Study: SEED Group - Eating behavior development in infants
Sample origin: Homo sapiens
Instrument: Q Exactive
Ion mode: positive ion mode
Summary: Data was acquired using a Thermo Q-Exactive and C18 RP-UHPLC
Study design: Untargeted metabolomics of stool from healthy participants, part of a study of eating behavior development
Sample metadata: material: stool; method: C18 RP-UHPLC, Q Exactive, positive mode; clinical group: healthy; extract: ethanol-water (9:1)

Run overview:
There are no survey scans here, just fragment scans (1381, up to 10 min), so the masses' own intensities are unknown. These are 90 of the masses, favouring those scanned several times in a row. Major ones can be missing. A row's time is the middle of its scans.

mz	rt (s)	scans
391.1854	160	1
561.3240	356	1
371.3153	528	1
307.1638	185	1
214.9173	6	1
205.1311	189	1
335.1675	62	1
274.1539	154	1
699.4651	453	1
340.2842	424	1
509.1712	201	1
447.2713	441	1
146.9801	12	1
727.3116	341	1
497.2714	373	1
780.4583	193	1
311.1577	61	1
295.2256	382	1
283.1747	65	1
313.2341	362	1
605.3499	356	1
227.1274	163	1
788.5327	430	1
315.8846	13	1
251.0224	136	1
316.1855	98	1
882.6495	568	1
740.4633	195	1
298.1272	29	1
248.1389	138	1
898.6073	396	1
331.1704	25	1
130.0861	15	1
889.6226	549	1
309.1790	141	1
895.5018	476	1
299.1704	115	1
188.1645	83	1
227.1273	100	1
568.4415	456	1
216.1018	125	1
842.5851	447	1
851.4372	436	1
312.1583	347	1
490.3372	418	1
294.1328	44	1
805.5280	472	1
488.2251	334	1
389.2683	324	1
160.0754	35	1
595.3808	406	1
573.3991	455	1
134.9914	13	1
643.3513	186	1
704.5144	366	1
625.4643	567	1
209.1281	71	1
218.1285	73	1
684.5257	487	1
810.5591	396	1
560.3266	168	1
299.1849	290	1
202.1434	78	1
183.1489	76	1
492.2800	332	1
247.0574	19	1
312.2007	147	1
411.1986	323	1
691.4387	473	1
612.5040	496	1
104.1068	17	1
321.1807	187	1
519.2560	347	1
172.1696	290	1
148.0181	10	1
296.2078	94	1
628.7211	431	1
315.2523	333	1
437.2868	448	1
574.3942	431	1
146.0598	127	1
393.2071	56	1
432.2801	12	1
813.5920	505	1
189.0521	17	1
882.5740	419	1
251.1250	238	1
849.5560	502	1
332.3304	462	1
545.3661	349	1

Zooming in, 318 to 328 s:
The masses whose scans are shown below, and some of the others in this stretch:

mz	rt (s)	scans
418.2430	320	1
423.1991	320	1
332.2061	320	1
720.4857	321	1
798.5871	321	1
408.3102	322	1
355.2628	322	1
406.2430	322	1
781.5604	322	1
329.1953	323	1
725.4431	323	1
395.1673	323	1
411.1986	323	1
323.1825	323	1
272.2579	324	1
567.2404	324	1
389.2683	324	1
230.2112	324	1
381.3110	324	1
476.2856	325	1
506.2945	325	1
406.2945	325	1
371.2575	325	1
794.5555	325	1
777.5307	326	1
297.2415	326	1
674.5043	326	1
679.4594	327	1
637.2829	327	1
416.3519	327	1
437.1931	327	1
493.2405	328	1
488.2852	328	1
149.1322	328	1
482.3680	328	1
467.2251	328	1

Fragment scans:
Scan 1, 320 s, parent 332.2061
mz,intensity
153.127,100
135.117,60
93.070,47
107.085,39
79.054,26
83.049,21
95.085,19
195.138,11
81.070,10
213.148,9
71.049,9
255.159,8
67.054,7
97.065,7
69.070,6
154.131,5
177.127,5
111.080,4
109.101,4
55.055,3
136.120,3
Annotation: C16H30NO6+; most likely C16H26O6 as [M+NH4]+. No structure assigned.
Peak assignments:
- m/z 255.159 C14H23O4+ loss of C2H7NO2
- m/z 213.148 C12H21O3+ loss of C4H9NO3
- m/z 195.138 C12H19O2+ loss of C4H11NO4
- m/z 177.127 C12H17O+
- m/z 153.127 C10H17O+ loss of C6H13NO5
- m/z 135.117 C10H15+ loss of C6H15NO6
- m/z 107.085 C8H11+
- m/z 97.065 C6H9O+
- m/z 95.085 C7H11+
- m/z 93.070 C7H9+
- m/z 83.049 C5H7O+
- m/z 81.070 C6H9+
- m/z 79.054 C6H7+
- m/z 71.049 C4H7O+
- m/z 69.070 C5H9+
- m/z 67.054 C5H7+

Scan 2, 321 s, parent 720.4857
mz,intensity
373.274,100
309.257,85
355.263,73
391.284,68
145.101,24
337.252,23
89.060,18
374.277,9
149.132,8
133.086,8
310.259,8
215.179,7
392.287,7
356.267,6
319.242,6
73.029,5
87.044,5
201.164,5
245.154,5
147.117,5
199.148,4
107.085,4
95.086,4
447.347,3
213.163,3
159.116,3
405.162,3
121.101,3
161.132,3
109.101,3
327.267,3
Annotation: Small ions: 149.132 C11H17+, 145.101 C11H13+, 89.060 C4H9O2+, 87.044 C4H7O2+, 73.029 C3H5O2+. Commonly read as 89.060 (polyethylene glycol unit), though other structures fit.

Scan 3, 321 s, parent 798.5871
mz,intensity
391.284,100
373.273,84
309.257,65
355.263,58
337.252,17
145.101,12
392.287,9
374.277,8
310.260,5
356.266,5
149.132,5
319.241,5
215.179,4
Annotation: [2M+NH4]+ of C24H38O4; probably 12-Ketolithocholic acid, CC(CCC(=O)O)C1CCC2C3CCC4CC(O)CCC4(C)C3CC(=O)C12C or a near isomer. Likely class: Steroids and steroid derivatives. Another ion of the same compound would help confirm this.
Peak assignments:
- m/z 391.284 C24H39O4+
- m/z 373.273 C24H37O3+
- m/z 355.263 C24H35O2+
- m/z 337.252 C24H33O+
- m/z 319.241 C24H31+
- m/z 309.257 C23H33+
- m/z 215.179 C16H23+
- m/z 149.132 C11H17+
- m/z 145.101 C11H13+

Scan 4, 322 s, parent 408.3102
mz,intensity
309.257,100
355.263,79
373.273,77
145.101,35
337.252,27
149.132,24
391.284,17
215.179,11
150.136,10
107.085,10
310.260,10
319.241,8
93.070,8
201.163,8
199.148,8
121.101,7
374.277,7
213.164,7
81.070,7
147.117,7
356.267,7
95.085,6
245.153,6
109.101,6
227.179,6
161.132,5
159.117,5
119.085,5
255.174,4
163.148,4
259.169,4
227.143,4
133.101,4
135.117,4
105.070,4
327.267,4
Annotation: Appears at about the same time as scan 3, and the two masses fit one molecule, C24H38O4, as [2M+NH4]+ there and [M+NH4]+ here. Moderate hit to 12-Ketolithocholic acid, CC(CCC(=O)O)C1CCC2C3CCC4CC(O)CCC4(C)C3CC(=O)C12C; C24H38O4 as [M+NH4]+. The formula is firmer than the structure. Belongs to Lipids and lipid-like molecules / Steroids and steroid derivatives.
Peak assignments:
- m/z 391.284 C24H39O4+ loss of NH3
- m/z 373.273 C24H37O3+ loss of H2O + NH3
- m/z 355.263 C24H35O2+ loss of 2 H2O + NH3
- m/z 337.252 C24H33O+
- m/z 309.257 C23H33+
- m/z 215.179 C16H23+ loss of C8H19NO4
- m/z 213.164 C16H21+
- m/z 201.163 C15H21+
- m/z 199.148 C15H19+
- m/z 163.148 C12H19+
- m/z 161.132 C12H17+
- m/z 159.117 C12H15+
- m/z 149.132 C11H17+
- m/z 147.117 C11H15+
- m/z 145.101 C11H13+
- m/z 135.117 C10H15+
- m/z 121.101 C9H13+
- m/z 119.085 C9H11+
- m/z 109.101 C8H13+
- m/z 107.085 C8H11+
- m/z 105.070 C8H9+
- m/z 95.085 C7H11+
- m/z 93.070 C7H9+
- m/z 81.070 C6H9+

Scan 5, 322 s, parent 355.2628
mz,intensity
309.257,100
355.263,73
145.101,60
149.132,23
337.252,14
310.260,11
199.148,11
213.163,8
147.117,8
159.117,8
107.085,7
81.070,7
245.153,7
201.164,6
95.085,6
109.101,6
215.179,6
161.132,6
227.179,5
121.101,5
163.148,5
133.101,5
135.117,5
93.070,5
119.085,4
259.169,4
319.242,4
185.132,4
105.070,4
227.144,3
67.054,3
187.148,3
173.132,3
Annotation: Elutes with scan 3, and the two masses fit one molecule, C24H38O4, as [2M+NH4]+ there and [M+H-2H2O]+ here. So this ion is probably C24H35O2+.
Peak assignments:
- m/z 355.263 C24H35O2+ precursor
- m/z 337.252 C24H33O+ loss of H2O
- m/z 309.257 C23H33+ loss of CH2O2
- m/z 259.169 C17H23O2+ loss of C7H12
- m/z 245.153 C16H21O2+ loss of C8H14
- m/z 227.179 C17H23+ loss of C7H12O2
- m/z 215.179 C16H23+ loss of C8H12O2
- m/z 213.163 C16H21+ loss of C8H14O2
- m/z 201.164 C15H21+ loss of C9H14O2
- m/z 199.148 C15H19+ loss of C9H16O2
- m/z 163.148 C12H19+ loss of C12H16O2
- m/z 161.132 C12H17+ loss of C12H18O2
- m/z 159.117 C12H15+ loss of C12H20O2
- m/z 149.132 C11H17+
- m/z 147.117 C11H15+
- m/z 145.101 C11H13+
- m/z 135.117 C10H15+
- m/z 121.101 C9H13+
- m/z 119.085 C9H11+
- m/z 109.101 C8H13+
- m/z 107.085 C8H11+
- m/z 95.085 C7H11+
- m/z 93.070 C7H9+
- m/z 81.070 C6H9+

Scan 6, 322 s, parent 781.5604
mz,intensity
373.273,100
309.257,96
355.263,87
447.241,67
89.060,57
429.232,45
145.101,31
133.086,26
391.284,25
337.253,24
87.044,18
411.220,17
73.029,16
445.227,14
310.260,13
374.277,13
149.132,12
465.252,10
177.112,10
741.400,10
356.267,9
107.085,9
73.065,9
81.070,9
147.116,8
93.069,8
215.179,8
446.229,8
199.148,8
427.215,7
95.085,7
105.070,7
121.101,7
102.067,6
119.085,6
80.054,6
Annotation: Ion formula C48H77O8+; adduct and structure open. A better scan would help confirm this.
Peak assignments:
- m/z 391.284 C24H39O4+
- m/z 373.273 C24H37O3+
- m/z 355.263 C24H35O2+
- m/z 337.253 C24H33O+
- m/z 309.257 C23H33+
- m/z 215.179 C16H23+
- m/z 199.148 C15H19+
- m/z 149.132 C11H17+
- m/z 147.116 C11H15+
- m/z 145.101 C11H13+
- m/z 121.101 C9H13+
- m/z 119.085 C9H11+
- m/z 107.085 C8H11+
- m/z 105.070 C8H9+
- m/z 95.085 C7H11+
- m/z 93.069 C7H9+
- m/z 87.044 C4H7O2+
- m/z 81.070 C6H9+
- m/z 73.065 C4H9O+
- m/z 73.029 C3H5O2+

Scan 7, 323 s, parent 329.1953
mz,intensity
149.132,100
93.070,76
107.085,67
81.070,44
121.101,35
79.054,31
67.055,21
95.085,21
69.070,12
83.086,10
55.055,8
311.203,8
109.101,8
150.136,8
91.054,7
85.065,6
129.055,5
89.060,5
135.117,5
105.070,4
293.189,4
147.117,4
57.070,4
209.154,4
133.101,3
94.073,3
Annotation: C17H29O6+; most likely C17H28O6 as [M+H]+. No structure assigned. Likely class: Carboxylic acids and derivatives.
Peak assignments:
- m/z 149.132 C11H17+ loss of C6H12O6
- m/z 135.117 C10H15+ loss of C7H14O6
- m/z 129.055 C6H9O3+
- m/z 121.101 C9H13+
- m/z 109.101 C8H13+
- m/z 107.085 C8H11+
- m/z 105.070 C8H9+
- m/z 95.085 C7H11+
- m/z 93.070 C7H9+
- m/z 91.054 C7H7+
- m/z 89.060 C4H9O2+
- m/z 85.065 C5H9O+
- m/z 83.086 C6H11+
- m/z 81.070 C6H9+
- m/z 79.054 C6H7+
- m/z 69.070 C5H9+
- m/z 67.055 C5H7+
- m/z 55.055 C4H7+

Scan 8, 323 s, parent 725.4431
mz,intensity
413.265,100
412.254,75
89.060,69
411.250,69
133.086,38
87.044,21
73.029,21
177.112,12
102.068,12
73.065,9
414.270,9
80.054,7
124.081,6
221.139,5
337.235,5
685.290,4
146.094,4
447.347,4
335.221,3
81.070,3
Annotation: Small ions: 89.060 C4H9O2+, 87.044 C4H7O2+, 73.065 C4H9O+, 73.029 C3H5O2+. Commonly read as 89.060 (polyethylene glycol unit), though other structures fit.

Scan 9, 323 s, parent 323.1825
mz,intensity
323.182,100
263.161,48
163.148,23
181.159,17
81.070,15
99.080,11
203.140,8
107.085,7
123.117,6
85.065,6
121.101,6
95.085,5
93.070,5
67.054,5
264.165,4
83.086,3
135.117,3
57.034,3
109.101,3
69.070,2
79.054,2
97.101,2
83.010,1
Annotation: C16H28NaO5+; most likely C16H28O5 as [M+Na]+. No structure assigned.
Peak assignments:
- m/z 323.182 C16H28NaO5+ precursor
- m/z 263.161 C14H24NaO3+ loss of C2H4O2
- m/z 203.140 C12H20NaO+ loss of C4H8O4
- m/z 181.159 C12H21O+ loss of C4H7NaO4
- m/z 163.148 C12H19+ loss of C4H9NaO5
- m/z 135.117 C10H15+ loss of C6H13NaO5
- m/z 123.117 C9H15+
- m/z 121.101 C9H13+
- m/z 109.101 C8H13+
- m/z 107.085 C8H11+
- m/z 99.080 C6H11O+
- m/z 95.085 C7H11+
- m/z 93.070 C7H9+
- m/z 85.065 C5H9O+
- m/z 83.086 C6H11+
- m/z 81.070 C6H9+
- m/z 67.054 C5H7+
- m/z 57.034 C3H5O+

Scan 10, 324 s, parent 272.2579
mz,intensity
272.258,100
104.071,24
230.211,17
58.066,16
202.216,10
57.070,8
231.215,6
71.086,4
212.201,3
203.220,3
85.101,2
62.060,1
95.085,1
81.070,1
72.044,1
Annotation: Ion formula C16H34NO2+; adduct and structure open.
Structure candidates for C16H33NO2 [M+H]+, most likely first:
- 2-(Dodecyldimethylammonio)acetate, CCCCCCCCCCCC[N+](C)(C)CC(=O)[O-] (0.14)
- other (0.86)
Peak assignments:
- m/z 272.258 C16H34NO2+ precursor
- m/z 230.211 C13H28NO2+ loss of C3H6
- m/z 212.201 C13H26NO+ loss of C3H8O
- m/z 202.216 C12H28NO+ loss of C4H6O
- m/z 104.071 C4H10NO2+ loss of C12H24
- m/z 95.085 C7H11+
- m/z 85.101 C6H13+ loss of C10H21NO2
- m/z 81.070 C6H9+
- m/z 72.044 C3H6NO+
- m/z 71.086 C5H11+
- m/z 62.060 C2H8NO+
- m/z 58.066 C3H8N+
- m/z 57.070 C4H9+

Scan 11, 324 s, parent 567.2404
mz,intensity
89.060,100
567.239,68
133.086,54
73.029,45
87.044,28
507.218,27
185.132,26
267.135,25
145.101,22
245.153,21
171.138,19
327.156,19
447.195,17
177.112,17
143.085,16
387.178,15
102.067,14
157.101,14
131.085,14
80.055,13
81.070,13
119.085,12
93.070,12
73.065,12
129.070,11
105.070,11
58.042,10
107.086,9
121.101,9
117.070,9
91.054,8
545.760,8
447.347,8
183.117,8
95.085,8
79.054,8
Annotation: Tentative composition C26H40NaO12+.
Peak assignments:
- m/z 567.239 C26H40NaO12+ precursor
- m/z 507.218 C24H36NaO10+ loss of C2H4O2
- m/z 387.178 C20H28NaO6+ loss of C6H12O6
- m/z 327.156 C18H24NaO4+
- m/z 267.135 C16H20NaO2+
- m/z 245.153 C16H21O2+
- m/z 185.132 C14H17+
- m/z 183.117 C14H15+
- m/z 177.112 C8H17O4+
- m/z 171.138 C10H19O2+
- m/z 157.101 C12H13+
- m/z 145.101 C11H13+
- m/z 143.085 C11H11+
- m/z 131.085 C10H11+
- m/z 129.070 C10H9+
- m/z 121.101 C9H13+
- m/z 119.085 C9H11+
- m/z 117.070 C9H9+
- m/z 107.086 C8H11+
- m/z 105.070 C8H9+
- m/z 95.085 C7H11+
- m/z 93.070 C7H9+
- m/z 91.054 C7H7+
- m/z 89.060 C4H9O2+
- m/z 87.044 C4H7O2+
- m/z 81.070 C6H9+
- m/z 79.054 C6H7+
- m/z 73.065 C4H9O+
- m/z 73.029 C3H5O2+

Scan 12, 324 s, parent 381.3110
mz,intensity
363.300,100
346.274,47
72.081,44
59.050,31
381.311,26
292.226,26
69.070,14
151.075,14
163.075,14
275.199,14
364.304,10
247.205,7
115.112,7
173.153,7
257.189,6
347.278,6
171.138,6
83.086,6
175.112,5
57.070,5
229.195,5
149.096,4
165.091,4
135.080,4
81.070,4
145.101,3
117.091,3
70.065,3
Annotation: Tentative composition C22H41N2O3+.
Peak assignments:
- m/z 381.311 C22H41N2O3+ precursor
- m/z 363.300 C22H39N2O2+ loss of H2O
- m/z 346.274 C22H36NO2+ loss of H2O + NH3
- m/z 292.226 C18H30NO2+ loss of C4H11NO
- m/z 247.205 C17H27O+ loss of C5H14N2O2
- m/z 175.112 C12H15O+
- m/z 173.153 C10H21O2+
- m/z 171.138 C10H19O2+
- m/z 163.075 C10H11O2+
- m/z 151.075 C9H11O2+
- m/z 149.096 C10H13O+
- m/z 115.112 C7H15O+
- m/z 83.086 C6H11+
- m/z 72.081 C4H10N+
- m/z 69.070 C5H9+
- m/z 59.050 C3H7O+
- m/z 57.070 C4H9+

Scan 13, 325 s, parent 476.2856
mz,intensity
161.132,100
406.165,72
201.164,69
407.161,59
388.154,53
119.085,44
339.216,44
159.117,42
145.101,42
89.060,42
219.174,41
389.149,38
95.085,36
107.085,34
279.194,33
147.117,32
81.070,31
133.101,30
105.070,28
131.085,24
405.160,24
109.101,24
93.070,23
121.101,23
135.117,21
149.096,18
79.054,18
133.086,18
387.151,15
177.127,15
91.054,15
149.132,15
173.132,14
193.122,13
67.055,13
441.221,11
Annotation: C23H42NO9+; most likely C23H38O9 as [M+NH4]+. No structure assigned.
Peak assignments:
- m/z 339.216 C19H31O5+ loss of C4H11NO4
- m/z 279.194 C17H27O3+ loss of C6H15NO6
- m/z 219.174 C15H23O+
- m/z 201.164 C15H21+
- m/z 193.122 C12H17O2+
- m/z 177.127 C12H17O+
- m/z 173.132 C13H17+
- m/z 161.132 C12H17+
- m/z 159.117 C12H15+
- m/z 149.132 C11H17+
- m/z 149.096 C10H13O+
- m/z 147.117 C11H15+
- m/z 145.101 C11H13+
- m/z 135.117 C10H15+
- m/z 131.085 C10H11+
- m/z 121.101 C9H13+
- m/z 119.085 C9H11+
- m/z 109.101 C8H13+
- m/z 107.085 C8H11+
- m/z 105.070 C8H9+
- m/z 95.085 C7H11+
- m/z 93.070 C7H9+
- m/z 91.054 C7H7+
- m/z 89.060 C4H9O2+
- m/z 81.070 C6H9+
- m/z 79.054 C6H7+
- m/z 67.055 C5H7+

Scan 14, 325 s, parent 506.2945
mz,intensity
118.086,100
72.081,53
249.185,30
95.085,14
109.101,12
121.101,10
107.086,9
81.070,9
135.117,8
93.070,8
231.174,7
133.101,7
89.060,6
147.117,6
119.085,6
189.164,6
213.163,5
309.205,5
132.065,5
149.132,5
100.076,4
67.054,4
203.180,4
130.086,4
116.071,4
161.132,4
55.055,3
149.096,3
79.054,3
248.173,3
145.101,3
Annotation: Tentative composition C24H44NO10+. Another ion of the same compound would help confirm this.
Peak assignments:
- m/z 309.205 C18H29O4+ loss of C6H15NO6
- m/z 249.185 C16H25O2+
- m/z 231.174 C16H23O+
- m/z 213.163 C16H21+
- m/z 203.180 C15H23+
- m/z 189.164 C14H21+
- m/z 149.132 C11H17+
- m/z 147.117 C11H15+
- m/z 135.117 C10H15+
- m/z 132.065 C5H10NO3+
- m/z 130.086 C6H12NO2+
- m/z 121.101 C9H13+
- m/z 119.085 C9H11+
- m/z 118.086 C5H12NO2+
- m/z 109.101 C8H13+
- m/z 107.086 C8H11+
- m/z 100.076 C5H10NO+
- m/z 95.085 C7H11+
- m/z 93.070 C7H9+
- m/z 89.060 C4H9O2+
- m/z 81.070 C6H9+
- m/z 72.081 C4H10N+
- m/z 67.054 C5H7+

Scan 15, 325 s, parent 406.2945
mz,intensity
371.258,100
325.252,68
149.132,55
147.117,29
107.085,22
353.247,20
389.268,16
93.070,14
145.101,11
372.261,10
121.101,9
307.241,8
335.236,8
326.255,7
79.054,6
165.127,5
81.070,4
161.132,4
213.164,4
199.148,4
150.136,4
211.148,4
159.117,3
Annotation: Ion formula C24H40NO4+; adduct and structure open. Likely class: Steroids and steroid derivatives.
Peak assignments:
- m/z 389.268 C24H37O4+ loss of NH3
- m/z 371.258 C24H35O3+ loss of H2O + NH3
- m/z 353.247 C24H33O2+ loss of 2 H2O + NH3
- m/z 335.236 C24H31O+
- m/z 325.252 C23H33O+
- m/z 307.241 C23H31+
- m/z 165.127 C11H17O+
- m/z 161.132 C12H17+
- m/z 149.132 C11H17+
- m/z 147.117 C11H15+
- m/z 145.101 C11H13+
- m/z 121.101 C9H13+
- m/z 107.085 C8H11+
- m/z 93.070 C7H9+
- m/z 81.070 C6H9+
- m/z 79.054 C6H7+

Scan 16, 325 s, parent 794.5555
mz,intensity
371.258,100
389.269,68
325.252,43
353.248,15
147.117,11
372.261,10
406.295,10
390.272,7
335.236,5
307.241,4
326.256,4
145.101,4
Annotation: C48H76NO8+; most likely C24H36O4 as [2M+NH4]+. No structure assigned. Likely class: Steroids and steroid derivatives. Another ion of the same compound would help confirm this.
Peak assignments:
- m/z 406.295 C24H40NO4+
- m/z 389.269 C24H37O4+
- m/z 371.258 C24H35O3+
- m/z 353.248 C24H33O2+
- m/z 335.236 C24H31O+
- m/z 325.252 C23H33O+
- m/z 307.241 C23H31+
- m/z 147.117 C11H15+

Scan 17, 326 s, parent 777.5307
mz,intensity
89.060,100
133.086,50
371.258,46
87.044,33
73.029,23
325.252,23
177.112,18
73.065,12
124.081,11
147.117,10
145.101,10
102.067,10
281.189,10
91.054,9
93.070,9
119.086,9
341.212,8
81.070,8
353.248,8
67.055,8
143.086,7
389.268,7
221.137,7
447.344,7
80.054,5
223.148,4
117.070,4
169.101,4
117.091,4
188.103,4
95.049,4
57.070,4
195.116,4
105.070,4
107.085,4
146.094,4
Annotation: Tentative composition C48H73O8+. A better scan would help confirm this.
Peak assignments:
- m/z 389.268 C24H37O4+
- m/z 371.258 C24H35O3+
- m/z 353.248 C24H33O2+
- m/z 341.212 C22H29O3+
- m/z 325.252 C23H33O+
- m/z 281.189 C20H25O+
- m/z 223.148 C17H19+
- m/z 169.101 C13H13+
- m/z 147.117 C11H15+
- m/z 145.101 C11H13+
- m/z 143.086 C11H11+
- m/z 119.086 C9H11+
- m/z 117.091 C6H13O2+
- m/z 117.070 C9H9+
- m/z 95.049 C6H7O+
- m/z 93.070 C7H9+
- m/z 91.054 C7H7+
- m/z 87.044 C4H7O2+
- m/z 81.070 C6H9+
- m/z 73.065 C4H9O+
- m/z 73.029 C3H5O2+
- m/z 67.055 C5H7+

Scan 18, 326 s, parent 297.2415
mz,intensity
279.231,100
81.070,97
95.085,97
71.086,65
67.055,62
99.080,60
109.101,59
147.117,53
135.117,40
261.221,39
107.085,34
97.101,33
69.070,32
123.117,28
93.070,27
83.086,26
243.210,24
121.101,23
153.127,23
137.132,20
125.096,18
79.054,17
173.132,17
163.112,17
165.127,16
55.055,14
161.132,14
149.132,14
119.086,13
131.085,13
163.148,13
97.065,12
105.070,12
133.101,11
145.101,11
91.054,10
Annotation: Ion formula C18H33O3+; adduct and structure open.
Peak assignments:
- m/z 279.231 C18H31O2+ loss of H2O
- m/z 261.221 C18H29O+ loss of 2 H2O
- m/z 243.210 C18H27+ loss of 3 H2O
- m/z 165.127 C11H17O+ loss of C7H16O2
- m/z 163.148 C12H19+ loss of C6H14O3
- m/z 163.112 C11H15O+
- m/z 161.132 C12H17+
- m/z 153.127 C10H17O+ loss of C8H16O2
- m/z 149.132 C11H17+ loss of C7H16O3
- m/z 147.117 C11H15+
- m/z 145.101 C11H13+
- m/z 137.132 C10H17+ loss of C8H16O3
- m/z 135.117 C10H15+ loss of C8H18O3
- m/z 131.085 C10H11+
- m/z 125.096 C8H13O+ loss of C10H20O2
- m/z 123.117 C9H15+ loss of C9H18O3
- m/z 121.101 C9H13+ loss of C9H20O3
- m/z 119.086 C9H11+
- m/z 109.101 C8H13+ loss of C10H20O3
- m/z 107.085 C8H11+ loss of C10H22O3
- m/z 105.070 C8H9+
- m/z 99.080 C6H11O+ loss of C12H22O2
- m/z 97.101 C7H13+
- m/z 97.065 C6H9O+
- m/z 95.085 C7H11+
- m/z 93.070 C7H9+
- m/z 91.054 C7H7+
- m/z 83.086 C6H11+
- m/z 81.070 C6H9+
- m/z 79.054 C6H7+
- m/z 71.086 C5H11+
- m/z 69.070 C5H9+
- m/z 67.055 C5H7+
- m/z 55.055 C4H7+

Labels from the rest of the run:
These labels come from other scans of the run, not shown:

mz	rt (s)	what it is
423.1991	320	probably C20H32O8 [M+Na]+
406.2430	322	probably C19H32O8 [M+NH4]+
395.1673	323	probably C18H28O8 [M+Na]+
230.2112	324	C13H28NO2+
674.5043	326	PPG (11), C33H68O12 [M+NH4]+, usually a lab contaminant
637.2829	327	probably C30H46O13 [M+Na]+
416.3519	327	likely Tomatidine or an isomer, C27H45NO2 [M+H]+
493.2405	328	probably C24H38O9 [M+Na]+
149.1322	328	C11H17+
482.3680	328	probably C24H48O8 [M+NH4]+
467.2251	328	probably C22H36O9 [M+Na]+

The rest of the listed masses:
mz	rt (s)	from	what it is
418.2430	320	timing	probably [M+NH4]+ of the molecule that gives 423.1991 (C20H32O8)
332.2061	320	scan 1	probably C16H26O6 [M+NH4]+
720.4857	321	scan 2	unlabelled
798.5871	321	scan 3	likely 12-Ketolithocholic acid or an isomer, C24H38O4 [2M+NH4]+
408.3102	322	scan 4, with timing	probably [M+NH4]+ of the molecule that gives 798.5871 (likely 12-Ketolithocholic acid or an isomer)
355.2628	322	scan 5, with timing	probably [M+H-2H2O]+ of the molecule that gives 798.5871 (likely 12-Ketolithocholic acid or an isomer)
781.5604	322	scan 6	probably C48H77O8+
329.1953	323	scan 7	probably C17H28O6 [M+H]+
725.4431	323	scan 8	unlabelled
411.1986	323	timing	probably [M+Na]+ of the molecule that gives 406.2430 (C19H32O8)
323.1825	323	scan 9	probably C16H28O5 [M+Na]+
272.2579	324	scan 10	C16H34NO2+
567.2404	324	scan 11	tentatively C26H40NaO12+
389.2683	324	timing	probably [M+H]+ of the molecule that gives 794.5555 (C24H36O4)
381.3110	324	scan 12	tentatively C22H41N2O3+
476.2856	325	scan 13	probably C23H38O9 [M+NH4]+
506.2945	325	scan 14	tentatively C24H44NO10+
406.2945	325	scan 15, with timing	probably [M+NH4]+ of the molecule that gives 794.5555 (C24H36O4)
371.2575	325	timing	probably [M+H-H2O]+ of the molecule that gives 794.5555 (C24H36O4)
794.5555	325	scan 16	probably C24H36O4 [2M+NH4]+
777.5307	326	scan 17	tentatively C48H73O8+
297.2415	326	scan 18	C18H33O3+
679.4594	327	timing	probably [M+Na]+ of the molecule that gives 674.5043 (PPG (11)), usually a lab contaminant
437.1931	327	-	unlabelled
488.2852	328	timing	probably [M+NH4]+ of the molecule that gives 493.2405 (C24H38O9)

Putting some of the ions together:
- At 320 s, 2 masses probably come from one molecule, C20H32O8: 423.1991 [M+Na]+ and 418.2430 [M+NH4]+.
- At 321 s, 3 masses probably come from one molecule, likely 12-Ketolithocholic acid or an isomer (C24H38O4): 798.5871 [2M+NH4]+, 408.3102 [M+NH4]+ and 355.2628 [M+H-2H2O]+.
- At 322 s, 2 masses probably come from one molecule, C19H32O8: 406.2430 [M+NH4]+ and 411.1986 [M+Na]+.
- At 325 s, 4 masses probably come from one molecule, C24H36O4: 794.5555 [2M+NH4]+, 389.2683 [M+H]+, 406.2945 [M+NH4]+ and 371.2575 [M+H-H2O]+.
- At 326 s, 2 masses probably come from one molecule, PPG (11) (C33H68O12), usually a lab contaminant: 674.5043 [M+NH4]+ and 679.4594 [M+Na]+.
- At 328 s, 2 masses probably come from one molecule, C24H38O9: 493.2405 [M+Na]+ and 488.2852 [M+NH4]+.